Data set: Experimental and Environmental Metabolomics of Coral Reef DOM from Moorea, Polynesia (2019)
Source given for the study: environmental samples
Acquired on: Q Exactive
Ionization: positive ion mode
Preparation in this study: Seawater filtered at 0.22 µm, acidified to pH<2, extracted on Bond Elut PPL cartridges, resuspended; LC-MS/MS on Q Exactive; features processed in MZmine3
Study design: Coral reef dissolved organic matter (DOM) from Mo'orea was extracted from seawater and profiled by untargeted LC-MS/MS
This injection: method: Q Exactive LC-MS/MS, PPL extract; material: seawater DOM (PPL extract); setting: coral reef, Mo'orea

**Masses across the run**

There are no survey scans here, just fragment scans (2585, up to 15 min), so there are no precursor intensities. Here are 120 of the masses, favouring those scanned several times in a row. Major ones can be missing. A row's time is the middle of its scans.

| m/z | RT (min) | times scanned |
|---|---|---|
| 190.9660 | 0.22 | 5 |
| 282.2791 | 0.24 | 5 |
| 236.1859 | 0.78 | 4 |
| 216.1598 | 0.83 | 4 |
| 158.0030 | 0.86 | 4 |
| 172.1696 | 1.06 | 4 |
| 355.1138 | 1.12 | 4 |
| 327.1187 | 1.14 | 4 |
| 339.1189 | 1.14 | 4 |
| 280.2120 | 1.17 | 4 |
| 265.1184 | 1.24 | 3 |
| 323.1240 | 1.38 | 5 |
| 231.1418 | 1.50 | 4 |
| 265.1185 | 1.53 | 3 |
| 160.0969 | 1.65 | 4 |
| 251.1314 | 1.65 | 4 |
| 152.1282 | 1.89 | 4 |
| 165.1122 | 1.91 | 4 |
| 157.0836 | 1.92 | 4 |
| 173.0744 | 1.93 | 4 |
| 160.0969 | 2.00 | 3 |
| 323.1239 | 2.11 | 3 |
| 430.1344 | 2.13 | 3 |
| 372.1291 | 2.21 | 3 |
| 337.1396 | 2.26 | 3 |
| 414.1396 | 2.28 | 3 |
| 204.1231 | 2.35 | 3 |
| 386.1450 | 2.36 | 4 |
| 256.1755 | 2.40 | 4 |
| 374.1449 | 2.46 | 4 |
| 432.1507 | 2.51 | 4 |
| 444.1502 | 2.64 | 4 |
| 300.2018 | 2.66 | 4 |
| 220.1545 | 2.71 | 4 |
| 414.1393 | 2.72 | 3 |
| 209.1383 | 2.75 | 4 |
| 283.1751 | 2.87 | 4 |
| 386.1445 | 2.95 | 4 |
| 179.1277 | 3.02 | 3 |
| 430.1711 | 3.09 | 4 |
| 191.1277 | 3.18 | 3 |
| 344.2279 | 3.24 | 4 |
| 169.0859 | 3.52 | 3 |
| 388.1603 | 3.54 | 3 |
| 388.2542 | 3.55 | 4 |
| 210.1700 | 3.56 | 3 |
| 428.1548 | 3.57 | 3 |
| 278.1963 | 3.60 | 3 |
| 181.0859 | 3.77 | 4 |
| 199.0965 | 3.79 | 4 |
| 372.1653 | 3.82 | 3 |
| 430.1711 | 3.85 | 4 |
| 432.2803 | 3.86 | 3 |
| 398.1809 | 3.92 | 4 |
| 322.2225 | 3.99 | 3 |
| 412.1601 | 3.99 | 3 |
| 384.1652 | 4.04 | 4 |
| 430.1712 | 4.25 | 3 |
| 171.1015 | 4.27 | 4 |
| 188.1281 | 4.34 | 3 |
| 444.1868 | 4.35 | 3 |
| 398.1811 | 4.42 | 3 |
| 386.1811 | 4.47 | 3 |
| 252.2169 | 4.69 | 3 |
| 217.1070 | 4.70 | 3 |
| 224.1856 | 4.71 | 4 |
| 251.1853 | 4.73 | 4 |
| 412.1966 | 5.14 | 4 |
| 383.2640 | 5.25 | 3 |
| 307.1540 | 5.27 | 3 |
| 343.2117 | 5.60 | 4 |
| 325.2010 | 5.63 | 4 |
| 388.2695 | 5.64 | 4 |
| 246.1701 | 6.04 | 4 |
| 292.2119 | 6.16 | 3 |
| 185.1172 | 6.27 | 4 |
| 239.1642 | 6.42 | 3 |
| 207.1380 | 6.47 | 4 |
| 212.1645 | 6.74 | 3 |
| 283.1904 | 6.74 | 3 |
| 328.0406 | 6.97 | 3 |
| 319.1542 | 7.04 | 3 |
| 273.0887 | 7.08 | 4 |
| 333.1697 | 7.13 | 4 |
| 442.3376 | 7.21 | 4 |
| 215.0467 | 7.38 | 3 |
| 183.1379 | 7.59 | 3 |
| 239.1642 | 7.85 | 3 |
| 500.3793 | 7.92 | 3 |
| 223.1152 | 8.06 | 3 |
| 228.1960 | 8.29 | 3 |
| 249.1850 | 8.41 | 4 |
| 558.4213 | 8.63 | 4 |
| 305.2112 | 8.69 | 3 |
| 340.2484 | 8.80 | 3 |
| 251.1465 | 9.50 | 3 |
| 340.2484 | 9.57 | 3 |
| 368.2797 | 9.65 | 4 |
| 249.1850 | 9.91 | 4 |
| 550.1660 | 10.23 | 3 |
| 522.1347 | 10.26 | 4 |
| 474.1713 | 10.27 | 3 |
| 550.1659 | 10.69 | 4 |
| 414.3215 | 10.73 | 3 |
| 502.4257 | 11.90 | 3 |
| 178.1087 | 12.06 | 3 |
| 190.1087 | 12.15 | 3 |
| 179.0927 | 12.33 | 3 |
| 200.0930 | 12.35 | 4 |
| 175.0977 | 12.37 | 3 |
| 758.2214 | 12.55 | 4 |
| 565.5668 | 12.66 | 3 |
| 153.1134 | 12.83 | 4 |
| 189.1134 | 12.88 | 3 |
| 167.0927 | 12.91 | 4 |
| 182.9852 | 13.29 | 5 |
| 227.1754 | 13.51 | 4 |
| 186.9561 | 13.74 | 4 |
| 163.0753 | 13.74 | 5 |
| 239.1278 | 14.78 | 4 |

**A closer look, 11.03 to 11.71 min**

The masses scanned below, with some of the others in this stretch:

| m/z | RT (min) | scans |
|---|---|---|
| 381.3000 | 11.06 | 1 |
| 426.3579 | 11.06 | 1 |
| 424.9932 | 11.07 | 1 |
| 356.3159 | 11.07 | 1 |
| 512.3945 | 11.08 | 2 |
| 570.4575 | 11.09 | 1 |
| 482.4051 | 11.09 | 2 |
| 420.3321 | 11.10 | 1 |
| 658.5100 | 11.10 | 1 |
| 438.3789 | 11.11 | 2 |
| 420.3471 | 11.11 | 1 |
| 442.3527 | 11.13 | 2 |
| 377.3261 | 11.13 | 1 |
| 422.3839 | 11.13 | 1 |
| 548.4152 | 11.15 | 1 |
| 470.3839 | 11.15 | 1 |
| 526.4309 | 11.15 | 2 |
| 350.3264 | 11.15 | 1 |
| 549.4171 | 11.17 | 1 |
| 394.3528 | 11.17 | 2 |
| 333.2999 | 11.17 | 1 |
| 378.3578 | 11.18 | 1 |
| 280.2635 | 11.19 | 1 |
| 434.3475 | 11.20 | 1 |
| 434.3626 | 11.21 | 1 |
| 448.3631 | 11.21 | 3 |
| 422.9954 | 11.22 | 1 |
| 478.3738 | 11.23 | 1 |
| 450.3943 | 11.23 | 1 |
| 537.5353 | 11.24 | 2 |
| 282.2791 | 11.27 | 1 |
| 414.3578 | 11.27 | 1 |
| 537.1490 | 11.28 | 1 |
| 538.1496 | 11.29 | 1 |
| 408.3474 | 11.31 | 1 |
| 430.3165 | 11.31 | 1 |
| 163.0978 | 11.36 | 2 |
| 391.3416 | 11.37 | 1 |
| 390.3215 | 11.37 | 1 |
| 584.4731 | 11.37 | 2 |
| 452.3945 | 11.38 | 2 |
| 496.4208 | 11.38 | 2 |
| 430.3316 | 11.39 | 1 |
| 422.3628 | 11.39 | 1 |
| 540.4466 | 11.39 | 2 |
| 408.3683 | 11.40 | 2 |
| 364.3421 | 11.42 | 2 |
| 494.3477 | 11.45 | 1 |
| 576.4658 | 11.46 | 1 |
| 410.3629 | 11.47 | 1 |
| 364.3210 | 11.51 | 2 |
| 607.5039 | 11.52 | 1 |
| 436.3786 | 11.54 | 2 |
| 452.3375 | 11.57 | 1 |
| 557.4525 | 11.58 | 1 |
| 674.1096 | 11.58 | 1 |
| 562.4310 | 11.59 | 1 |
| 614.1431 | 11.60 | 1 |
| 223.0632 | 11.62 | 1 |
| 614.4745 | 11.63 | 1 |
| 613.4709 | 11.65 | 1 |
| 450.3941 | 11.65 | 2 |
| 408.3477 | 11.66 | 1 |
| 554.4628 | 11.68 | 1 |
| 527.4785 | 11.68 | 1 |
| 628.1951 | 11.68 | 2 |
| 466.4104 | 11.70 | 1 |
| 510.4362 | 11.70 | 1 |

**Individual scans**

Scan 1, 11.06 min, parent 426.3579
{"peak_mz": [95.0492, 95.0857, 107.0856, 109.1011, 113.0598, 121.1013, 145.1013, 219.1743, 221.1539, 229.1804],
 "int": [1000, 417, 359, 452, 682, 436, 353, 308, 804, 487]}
The ion is C25H48NO4+.
Assigned peaks:
95.0492 C6H7O+
95.0857 C7H11+
107.0856 C8H11+
109.1011 C8H13+
113.0598 C6H9O2+
145.1013 C11H13+
219.1743 C15H23O+
221.1539 C14H21O2+
229.1804 C13H25O3+

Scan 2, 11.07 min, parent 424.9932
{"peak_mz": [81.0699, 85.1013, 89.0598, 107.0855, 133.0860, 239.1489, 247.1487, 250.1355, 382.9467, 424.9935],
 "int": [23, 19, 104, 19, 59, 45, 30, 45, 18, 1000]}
Losses from the precursor: C3H6 to 382.9467. Small ions: 133.0860 C6H13O3+, 107.0855 C8H11+, 89.0598 C4H9O2+, 85.1013 C6H13+, 81.0699 C6H9+. Commonly read as 133.0860 (polyethylene glycol unit), 89.0598 (polyethylene glycol unit), though other structures fit. No formula scored well. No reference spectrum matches.

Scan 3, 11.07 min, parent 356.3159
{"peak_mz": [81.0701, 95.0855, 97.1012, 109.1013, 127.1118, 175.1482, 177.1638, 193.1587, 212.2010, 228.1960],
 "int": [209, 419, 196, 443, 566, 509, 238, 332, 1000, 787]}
The ion is C21H42NO3+.
Assigned peaks:
81.0701 C6H9+
95.0855 C7H11+
97.1012 C7H13+
109.1013 C8H13+
127.1118 C8H15O+
175.1482 C13H19+
177.1638 C13H21+
193.1587 C13H21O+
212.2010 C13H26NO+
228.1960 C13H26NO2+

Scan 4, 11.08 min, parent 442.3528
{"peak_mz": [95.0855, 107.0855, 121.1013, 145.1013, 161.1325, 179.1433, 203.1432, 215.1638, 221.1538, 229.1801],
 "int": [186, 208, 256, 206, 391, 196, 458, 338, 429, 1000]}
Tentative composition C25H48NO5+.
Assigned peaks:
95.0855 C7H11+
107.0855 C8H11+
145.1013 C11H13+
161.1325 C12H17+
179.1433 C12H19O+
203.1432 C14H19O+
215.1638 C12H23O3+
221.1538 C14H21O2+
229.1801 C13H25O3+

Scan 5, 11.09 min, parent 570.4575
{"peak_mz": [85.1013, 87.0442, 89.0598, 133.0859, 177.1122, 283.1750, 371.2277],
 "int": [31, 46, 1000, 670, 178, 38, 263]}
C29H64NO9+; most likely C29H60O9 as [M+NH4]+. No structure assigned.
Candidates for C29H60O9 [M+NH4]+, with the chance of each:
CCCCCCCCCCCC(C)OCCOCCOCCOCCOCCOCCOCCOCCO 0.26
CCCCCCCCCCCCCOCCOCCOCCOCCOCCOCCOCCOCCO 0.14
CCCCCCCCCCC(CC)OCCOCCOCCOCCOCCOCCOCCOCCO (in silico) 0.04
CCCCCCC(CCCCCC)OCCOCCOCCOCCOCCOCCOCCOCCO (in silico) 0.03
not listed 0.53
Assigned peaks:
87.0442 C4H7O2+
89.0598 C4H9O2+
133.0859 C6H13O3+
177.1122 C8H17O4+
371.2277 C16H35O9+

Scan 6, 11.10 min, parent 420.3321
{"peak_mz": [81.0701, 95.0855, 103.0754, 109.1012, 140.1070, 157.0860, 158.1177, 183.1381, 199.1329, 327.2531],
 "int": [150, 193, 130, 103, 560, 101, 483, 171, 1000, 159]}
Tentative composition C22H46NO6+.
Assigned peaks:
81.0701 C6H9+
95.0855 C7H11+
103.0754 C5H11O2+
109.1012 C8H13+
157.0860 C8H13O3+
158.1177 C8H16NO2+
183.1381 C11H19O2+
199.1329 C11H19O3+
327.2531 C19H35O4+

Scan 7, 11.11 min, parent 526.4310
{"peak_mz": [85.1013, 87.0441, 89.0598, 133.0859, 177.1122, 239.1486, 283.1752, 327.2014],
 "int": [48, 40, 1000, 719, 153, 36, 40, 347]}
C27H60NO8+; most likely C27H56O8 as [M+NH4]+. No structure assigned.
Candidates for C27H56O8 [M+NH4]+, with the chance of each:
CCCCCCCCCCCCCOCCOCCOCCOCCOCCOCCOCCO 0.19
CCCCCCCCCCCC(C)OCCOCCOCCOCCOCCOCCOCCO (in silico) 0.10
not listed 0.71
Assigned peaks:
85.1013 C6H13+
283.1752 C12H27O7+
327.2014 C14H31O8+

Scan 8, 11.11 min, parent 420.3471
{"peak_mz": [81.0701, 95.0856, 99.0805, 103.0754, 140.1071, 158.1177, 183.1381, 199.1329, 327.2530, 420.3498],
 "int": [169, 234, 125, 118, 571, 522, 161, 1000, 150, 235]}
C26H46NO3+; most likely C26H45NO3 as [M+H]+. No structure assigned.
Assigned peaks:
81.0701 C6H9+
95.0856 C7H11+
99.0805 C6H11O+
103.0754 C5H11O2+
140.1071 C8H14NO+
158.1177 C8H16NO2+
183.1381 C11H19O2+
199.1329 C11H19O3+
420.3498 precursor

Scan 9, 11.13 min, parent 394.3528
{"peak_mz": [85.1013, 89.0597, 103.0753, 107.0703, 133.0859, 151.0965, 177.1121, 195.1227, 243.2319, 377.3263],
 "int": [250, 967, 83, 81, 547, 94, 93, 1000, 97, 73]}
C21H48NO5+; most likely C21H44O5 as [M+NH4]+. No structure assigned. Likely class: Organooxygen compounds.
Candidates for C21H44O5 [M+NH4]+, with the chance of each:
2-[2-[2-(2-tridecoxyethoxy)ethoxy]ethoxy]ethanol, CCCCCCCCCCCCCOCCOCCOCCOCCO 0.13
2-[2-[2-(2-tridecan-7-yloxyethoxy)ethoxy]ethoxy]ethanol, CCCCCCC(CCCCCC)OCCOCCOCCOCCO 0.06
CCCCCCCCCCCC(C)OCCOCCOCCOCCO (in silico) 0.04
not listed 0.77
Assigned peaks:
85.1013 C6H13+
103.0753 C5H11O2+
107.0703 C4H11O3+
151.0965 C6H15O4+
195.1227 C8H19O5+
377.3263 C21H45O5+

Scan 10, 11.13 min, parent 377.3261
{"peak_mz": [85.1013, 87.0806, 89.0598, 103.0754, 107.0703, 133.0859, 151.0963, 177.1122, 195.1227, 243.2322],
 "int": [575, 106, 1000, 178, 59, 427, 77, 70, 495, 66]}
Comes out with scan 9, and together they fit one molecule, C21H44O5, as [M+NH4]+ there and [M+H]+ here. [M+H]+ of C21H44O5; a weak lead is 2-[2-[2-(2-tridecoxyethoxy)ethoxy]ethoxy]ethanol, CCCCCCCCCCCCCOCCOCCOCCOCCO or something close to it.
Assigned peaks:
85.1013 C6H13+
87.0806 C5H11O+
103.0754 C5H11O2+
107.0703 C4H11O3+
151.0963 C6H15O4+
195.1227 C8H19O5+
243.2322 C15H31O2+

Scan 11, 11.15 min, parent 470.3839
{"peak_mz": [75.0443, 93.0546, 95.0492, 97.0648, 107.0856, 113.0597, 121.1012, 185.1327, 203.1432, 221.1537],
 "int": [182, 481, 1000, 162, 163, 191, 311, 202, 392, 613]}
The ion is C27H52NO5+.
Assigned peaks:
75.0443 C3H7O2+
93.0546 C3H9O3+
95.0492 C6H7O+
97.0648 C6H9O+
107.0856 C8H11+
113.0597 C6H9O2+
185.1327 C14H17+
203.1432 C14H19O+
221.1537 C14H21O2+

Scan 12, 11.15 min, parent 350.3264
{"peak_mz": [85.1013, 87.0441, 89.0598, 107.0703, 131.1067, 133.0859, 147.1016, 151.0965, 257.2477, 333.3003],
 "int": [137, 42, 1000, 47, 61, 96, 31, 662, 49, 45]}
[M+NH4]+ of C19H40O4; a weak lead is 2-[2-(2-tridecoxyethoxy)ethoxy]ethanol, CCCCCCCCCCCCCOCCOCCOCCO or something close to it. Likely class: Organooxygen compounds.
Assigned peaks:
85.1013 C6H13+
87.0441 C4H7O2+
107.0703 C4H11O3+
131.1067 C7H15O2+
151.0965 C6H15O4+
257.2477 C16H33O2+
333.3003 C19H41O4+

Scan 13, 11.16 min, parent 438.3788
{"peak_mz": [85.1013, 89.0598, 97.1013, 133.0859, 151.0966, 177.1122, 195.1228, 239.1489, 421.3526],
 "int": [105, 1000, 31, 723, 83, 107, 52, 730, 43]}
C23H52NO6+; most likely C23H48O6 as [M+NH4]+. No structure assigned.
Candidates for C23H48O6 [M+NH4]+, with the chance of each:
2-[2-[2-[2-(2-tridecoxyethoxy)ethoxy]ethoxy]ethoxy]ethanol, CCCCCCCCCCCCCOCCOCCOCCOCCOCCO 0.22
CCCCCCCCCCCC(C)OCCOCCOCCOCCOCCO (in silico) 0.05
not listed 0.73
Assigned peaks:
85.1013 C6H13+
151.0966 C6H15O4+
195.1228 C8H19O5+
239.1489 C10H23O6+
421.3526 C23H49O6+

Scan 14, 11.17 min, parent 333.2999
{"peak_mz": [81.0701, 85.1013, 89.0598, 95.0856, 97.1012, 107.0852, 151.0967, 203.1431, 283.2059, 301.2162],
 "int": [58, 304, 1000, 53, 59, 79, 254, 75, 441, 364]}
Comes out with scan 12, and the two masses fit one molecule, C19H40O4, as [M+NH4]+ there and [M+H]+ here. So this ion is probably C19H41O4+.
Assigned peaks:
81.0701 C6H9+
85.1013 C6H13+
95.0856 C7H11+
97.1012 C7H13+
107.0852 C8H11+
151.0967 C6H15O4+

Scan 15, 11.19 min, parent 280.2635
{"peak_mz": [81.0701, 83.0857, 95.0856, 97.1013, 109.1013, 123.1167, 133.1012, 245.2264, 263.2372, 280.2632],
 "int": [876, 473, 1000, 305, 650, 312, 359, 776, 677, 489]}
The ion is C18H34NO+.
Assigned peaks:
81.0701 C6H9+
83.0857 C6H11+
95.0856 C7H11+
97.1013 C7H13+
109.1013 C8H13+
123.1167 C9H15+
133.1012 C10H13+
245.2264 C18H29+
263.2372 C18H31O+
280.2632 precursor

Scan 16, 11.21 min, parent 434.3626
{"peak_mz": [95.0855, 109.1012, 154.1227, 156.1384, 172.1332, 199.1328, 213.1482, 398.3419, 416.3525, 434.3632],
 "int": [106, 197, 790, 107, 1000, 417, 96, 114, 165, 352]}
The ion is C27H48NO3+.
Assigned peaks:
95.0855 C7H11+
109.1012 C8H13+
154.1227 C9H16NO+
156.1384 C9H18NO+
172.1332 C9H18NO2+
199.1328 C11H19O3+
213.1482 C12H21O3+
398.3419 C27H44NO+
416.3525 C27H46NO2+
434.3632 precursor

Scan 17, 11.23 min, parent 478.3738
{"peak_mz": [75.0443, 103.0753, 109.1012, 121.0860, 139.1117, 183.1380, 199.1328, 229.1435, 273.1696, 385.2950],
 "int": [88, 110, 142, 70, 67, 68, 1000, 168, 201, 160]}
C25H52NO7+; most likely C25H48O7 as [M+NH4]+. No structure assigned.
Assigned peaks:
75.0443 C3H7O2+
103.0753 C5H11O2+
109.1012 C8H13+
139.1117 C9H15O+
183.1380 C11H19O2+
199.1328 C11H19O3+
229.1435 C12H21O4+
385.2950 C22H41O5+

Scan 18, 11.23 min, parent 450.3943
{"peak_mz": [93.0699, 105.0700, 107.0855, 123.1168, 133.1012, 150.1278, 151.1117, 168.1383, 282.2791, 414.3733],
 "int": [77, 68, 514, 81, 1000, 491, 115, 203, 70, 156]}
C28H52NO3+; most likely C28H51NO3 as [M+H]+. No structure assigned.
Assigned peaks:
93.0699 C7H9+
105.0700 C8H9+
107.0855 C8H11+
123.1168 C9H15+
133.1012 C10H13+
150.1278 C10H16N+
151.1117 C10H15O+
168.1383 C10H18NO+
282.2791 C18H36NO+
414.3733 C28H48NO+

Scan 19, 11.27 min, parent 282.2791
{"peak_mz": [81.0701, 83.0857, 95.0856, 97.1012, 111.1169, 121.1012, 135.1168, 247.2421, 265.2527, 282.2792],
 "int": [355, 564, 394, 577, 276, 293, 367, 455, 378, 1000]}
The ion is C18H36NO+. Likely class: Fatty Acyls. Possibly formed in the source.
Assigned peaks:
81.0701 C6H9+
83.0857 C6H11+
95.0856 C7H11+
97.1012 C7H13+
111.1169 C8H15+
135.1168 C10H15+
247.2421 C18H31+
265.2527 C18H33O+
282.2792 precursor

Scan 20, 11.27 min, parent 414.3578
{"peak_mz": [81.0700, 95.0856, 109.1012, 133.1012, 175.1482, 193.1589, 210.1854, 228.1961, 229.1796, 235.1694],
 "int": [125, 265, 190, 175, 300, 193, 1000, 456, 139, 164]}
Tentative composition C24H48NO4+.
Assigned peaks:
81.0700 C6H9+
95.0856 C7H11+
109.1012 C8H13+
133.1012 C10H13+
175.1482 C13H19+
193.1589 C13H21O+
210.1854 C13H24NO+
228.1961 C13H26NO2+
229.1796 C13H25O3+

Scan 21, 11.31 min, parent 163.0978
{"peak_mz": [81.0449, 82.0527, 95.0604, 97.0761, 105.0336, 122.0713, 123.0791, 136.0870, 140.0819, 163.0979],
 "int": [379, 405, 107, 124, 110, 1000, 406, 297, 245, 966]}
The ion is C8H11N4+.
Assigned peaks:
81.0449 C4H5N2+
95.0604 C5H7N2+
97.0761 C5H9N2+
122.0713 C6H8N3+
123.0791 C6H9N3+•
136.0870 C7H10N3+
163.0979 precursor

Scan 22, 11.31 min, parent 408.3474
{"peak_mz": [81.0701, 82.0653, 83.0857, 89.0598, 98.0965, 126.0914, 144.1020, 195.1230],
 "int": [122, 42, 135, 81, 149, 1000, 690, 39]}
C25H46NO3+; most likely C25H45NO3 as [M+H]+. No structure assigned.
Assigned peaks:
81.0701 C6H9+
82.0653 C5H8N+
83.0857 C6H11+
98.0965 C6H12N+
126.0914 C7H12NO+
144.1020 C7H14NO2+

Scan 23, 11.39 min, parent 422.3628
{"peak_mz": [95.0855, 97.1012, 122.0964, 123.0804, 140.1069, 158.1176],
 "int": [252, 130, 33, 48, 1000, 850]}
Level 3: related to FA 18:1 amide of gamma-aminobutyric acid, with +C4H6 (+54.0470 Da). Likely C26H47NO3, observed as [M+H]+. The scaffold is a hypothesis.
Assigned peaks:
95.0855 C7H11+
97.1012 C7H13+
123.0804 C8H11O+
140.1069 C8H14NO+
158.1176 C8H16NO2+

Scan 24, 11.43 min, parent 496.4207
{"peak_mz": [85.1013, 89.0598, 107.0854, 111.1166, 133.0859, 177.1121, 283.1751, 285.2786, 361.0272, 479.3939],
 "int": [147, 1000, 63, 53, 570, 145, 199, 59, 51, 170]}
C26H58NO7+; most likely C26H54O7 as [M+NH4]+. No structure assigned.
Candidates for C26H54O7 [M+NH4]+, with the chance of each:
3,6,9,12,15,18-Hexaoxadotriacontan-1-ol, CCCCCCCCCCCCCCOCCOCCOCCOCCOCCOCCO 0.56
not listed 0.44
Assigned peaks:
85.1013 C6H13+
107.0854 C8H11+
111.1166 C8H15+
283.1751 C12H27O7+
479.3939 C26H55O7+

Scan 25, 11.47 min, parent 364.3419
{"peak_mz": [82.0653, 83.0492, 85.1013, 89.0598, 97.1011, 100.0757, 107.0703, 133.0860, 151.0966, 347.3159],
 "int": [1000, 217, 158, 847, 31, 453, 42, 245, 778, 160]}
The ion is C20H46NO4+.
Assigned peaks:
83.0492 C5H7O+
85.1013 C6H13+
107.0703 C4H11O3+
151.0966 C6H15O4+
347.3159 C20H43O4+

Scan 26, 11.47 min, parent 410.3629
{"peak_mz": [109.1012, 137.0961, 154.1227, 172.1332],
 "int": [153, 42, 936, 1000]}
C25H48NO3+; most likely C25H47NO3 as [M+H]+. No structure assigned.
Candidates for C25H47NO3 [M+H]+, with the chance of each:
CCCCCCCCCCCCCCCC(=O)NCC1(CC(=O)O)CCCCC1 (in silico) 0.15
2-(hexadecanoylamino)-6-methyl-5-methylideneheptanoic acid, C=C(CCC(NC(=O)CCCCCCCCCCCCCCC)C(=O)O)C(C)C 0.05
not listed 0.80
Assigned peaks:
109.1012 C8H13+
137.0961 C9H13O+
154.1227 C9H16NO+
172.1332 C9H18NO2+

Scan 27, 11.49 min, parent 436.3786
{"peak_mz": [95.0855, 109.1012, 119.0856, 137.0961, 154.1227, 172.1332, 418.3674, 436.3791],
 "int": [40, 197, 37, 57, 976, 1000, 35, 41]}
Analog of FA 18:1 amide of gamma-aminobutyric acid; mass difference +68.0626, +C5H8. Formula C27H49NO3, [M+H]+. Treat the relationship as a lead only.
Assigned peaks:
95.0855 C7H11+
109.1012 C8H13+
137.0961 C9H13O+
154.1227 C9H16NO+
172.1332 C9H18NO2+
436.3791 precursor

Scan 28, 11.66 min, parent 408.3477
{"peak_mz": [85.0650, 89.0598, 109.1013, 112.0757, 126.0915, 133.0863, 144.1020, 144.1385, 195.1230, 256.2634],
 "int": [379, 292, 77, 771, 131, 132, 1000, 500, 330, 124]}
The ion is C25H46NO3+.
Assigned peaks:
85.0650 C5H9O+
109.1013 C8H13+
112.0757 C6H10NO+
126.0915 C7H12NO+
144.1020 C7H14NO2+
144.1385 C8H18NO+
256.2634 C16H34NO+

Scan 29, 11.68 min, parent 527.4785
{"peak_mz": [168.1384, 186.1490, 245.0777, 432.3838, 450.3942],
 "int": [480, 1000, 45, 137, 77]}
The ion is C31H63N2O4+.
Assigned peaks:
168.1384 C10H18NO+
186.1490 C10H20NO2+
432.3838 C28H50NO2+
450.3942 C28H52NO3+

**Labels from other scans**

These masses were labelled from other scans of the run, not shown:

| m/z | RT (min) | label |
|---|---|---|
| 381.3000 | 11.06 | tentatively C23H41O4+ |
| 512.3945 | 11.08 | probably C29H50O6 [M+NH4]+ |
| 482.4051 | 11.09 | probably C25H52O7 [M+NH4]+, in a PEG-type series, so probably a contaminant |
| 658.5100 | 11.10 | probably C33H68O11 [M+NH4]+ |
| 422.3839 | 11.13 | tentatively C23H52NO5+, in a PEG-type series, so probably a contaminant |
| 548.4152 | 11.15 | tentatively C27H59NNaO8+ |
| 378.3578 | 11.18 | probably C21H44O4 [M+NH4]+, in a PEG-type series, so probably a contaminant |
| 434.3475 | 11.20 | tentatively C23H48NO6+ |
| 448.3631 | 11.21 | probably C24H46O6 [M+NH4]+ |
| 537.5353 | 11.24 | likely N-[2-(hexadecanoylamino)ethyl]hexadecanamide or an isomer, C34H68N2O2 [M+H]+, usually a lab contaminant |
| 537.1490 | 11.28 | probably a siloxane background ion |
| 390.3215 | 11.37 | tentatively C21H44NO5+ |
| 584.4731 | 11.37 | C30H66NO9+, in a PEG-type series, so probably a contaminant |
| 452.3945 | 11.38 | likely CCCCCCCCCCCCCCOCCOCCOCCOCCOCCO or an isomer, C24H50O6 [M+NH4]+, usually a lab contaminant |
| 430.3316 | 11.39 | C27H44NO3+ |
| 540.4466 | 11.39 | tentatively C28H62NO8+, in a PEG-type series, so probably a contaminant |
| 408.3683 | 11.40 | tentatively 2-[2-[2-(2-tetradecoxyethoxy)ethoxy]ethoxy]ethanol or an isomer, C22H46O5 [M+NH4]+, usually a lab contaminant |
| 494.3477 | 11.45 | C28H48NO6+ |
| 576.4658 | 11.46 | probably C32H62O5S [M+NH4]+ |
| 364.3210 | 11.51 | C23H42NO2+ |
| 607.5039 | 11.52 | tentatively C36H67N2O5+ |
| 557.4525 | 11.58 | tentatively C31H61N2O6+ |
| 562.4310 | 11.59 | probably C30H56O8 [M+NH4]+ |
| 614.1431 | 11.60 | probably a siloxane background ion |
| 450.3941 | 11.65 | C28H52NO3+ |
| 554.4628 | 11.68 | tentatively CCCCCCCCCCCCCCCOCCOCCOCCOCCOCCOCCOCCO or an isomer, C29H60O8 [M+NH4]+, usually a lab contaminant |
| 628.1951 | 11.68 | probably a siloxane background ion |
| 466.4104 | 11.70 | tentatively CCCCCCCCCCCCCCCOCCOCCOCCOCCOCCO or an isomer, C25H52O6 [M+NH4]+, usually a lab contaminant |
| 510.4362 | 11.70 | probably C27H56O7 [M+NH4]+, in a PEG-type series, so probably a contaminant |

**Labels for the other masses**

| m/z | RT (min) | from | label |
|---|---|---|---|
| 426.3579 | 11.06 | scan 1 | C25H48NO4+ |
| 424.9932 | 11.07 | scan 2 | unknown |
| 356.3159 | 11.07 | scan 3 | C21H42NO3+ |
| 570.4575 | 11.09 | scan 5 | probably C29H60O9 [M+NH4]+, in a PEG-type series, so probably a contaminant |
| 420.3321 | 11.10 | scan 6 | tentatively C22H46NO6+ |
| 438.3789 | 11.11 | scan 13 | probably C23H48O6 [M+NH4]+, in a PEG-type series, so probably a contaminant |
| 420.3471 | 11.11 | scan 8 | probably C26H45NO3 [M+H]+ |
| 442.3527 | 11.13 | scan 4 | tentatively C25H48NO5+ |
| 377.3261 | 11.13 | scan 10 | tentatively 2-[2-[2-(2-tridecoxyethoxy)ethoxy]ethoxy]ethanol or an isomer, C21H44O5 [M+H]+, usually a lab contaminant |
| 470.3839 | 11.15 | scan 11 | C27H52NO5+ |
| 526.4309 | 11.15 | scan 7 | probably C27H56O8 [M+NH4]+, in a PEG-type series, so probably a contaminant |
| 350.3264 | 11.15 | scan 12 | tentatively 2-[2-(2-tridecoxyethoxy)ethoxy]ethanol or an isomer, C19H40O4 [M+NH4]+, usually a lab contaminant |
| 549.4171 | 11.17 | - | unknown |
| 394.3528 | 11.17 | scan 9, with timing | probably [M+NH4]+ of the molecule that gives 377.3261 (C21H44O5), usually a lab contaminant |
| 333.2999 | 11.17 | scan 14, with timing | probably [M+H]+ of the molecule that gives 350.3264 (tentatively 2-[2-(2-tridecoxyethoxy)ethoxy]ethanol or an isomer), usually a lab contaminant |
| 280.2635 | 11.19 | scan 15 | C18H34NO+ |
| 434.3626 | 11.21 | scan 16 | C27H48NO3+ |
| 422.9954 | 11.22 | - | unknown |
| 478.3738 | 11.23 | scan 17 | probably C25H48O7 [M+NH4]+ |
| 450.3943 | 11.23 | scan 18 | probably C28H51NO3 [M+H]+ |
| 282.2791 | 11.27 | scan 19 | C18H36NO+ |
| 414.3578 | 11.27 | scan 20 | tentatively C24H48NO4+ |
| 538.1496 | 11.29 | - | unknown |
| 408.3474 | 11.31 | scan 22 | probably C25H45NO3 [M+H]+ |
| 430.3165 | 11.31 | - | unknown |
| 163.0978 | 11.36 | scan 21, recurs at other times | C8H11N4+ (perhaps background, or a peak's tail) |
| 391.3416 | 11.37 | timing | probably [M+H]+ of the molecule that gives 408.3683 (C22H46O5), usually a lab contaminant |
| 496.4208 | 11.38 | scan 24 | probably C26H54O7 [M+NH4]+, in a PEG-type series, so probably a contaminant |
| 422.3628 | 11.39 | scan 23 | probably C26H47NO3 [M+H]+ |
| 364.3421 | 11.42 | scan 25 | C20H46NO4+, in a PEG-type series, so probably a contaminant |
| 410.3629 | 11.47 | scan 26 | probably C25H47NO3 [M+H]+ |
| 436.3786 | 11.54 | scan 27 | probably C27H49NO3 [M+H]+ |
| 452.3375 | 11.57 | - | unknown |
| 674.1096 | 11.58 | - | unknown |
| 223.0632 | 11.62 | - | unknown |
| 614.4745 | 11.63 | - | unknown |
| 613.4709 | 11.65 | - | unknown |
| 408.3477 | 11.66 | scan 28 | C25H46NO3+ |
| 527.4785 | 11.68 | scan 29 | C31H63N2O4+ |

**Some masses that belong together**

- At 11.13 min, 2 masses probably come from one molecule, tentatively 2-[2-[2-(2-tridecoxyethoxy)ethoxy]ethoxy]ethanol or an isomer (C21H44O5), usually a lab contaminant: 377.3261 [M+H]+ and 394.3528 [M+NH4]+.
- At 11.15 min, 2 masses probably come from one molecule, tentatively 2-[2-(2-tridecoxyethoxy)ethoxy]ethanol or an isomer (C19H40O4), usually a lab contaminant: 350.3264 [M+NH4]+ and 333.2999 [M+H]+.
- At 11.40 min, 2 masses probably come from one molecule, tentatively 2-[2-[2-(2-tetradecoxyethoxy)ethoxy]ethoxy]ethanol or an isomer (C22H46O5), usually a lab contaminant: 408.3683 [M+NH4]+ and 391.3416 [M+H]+.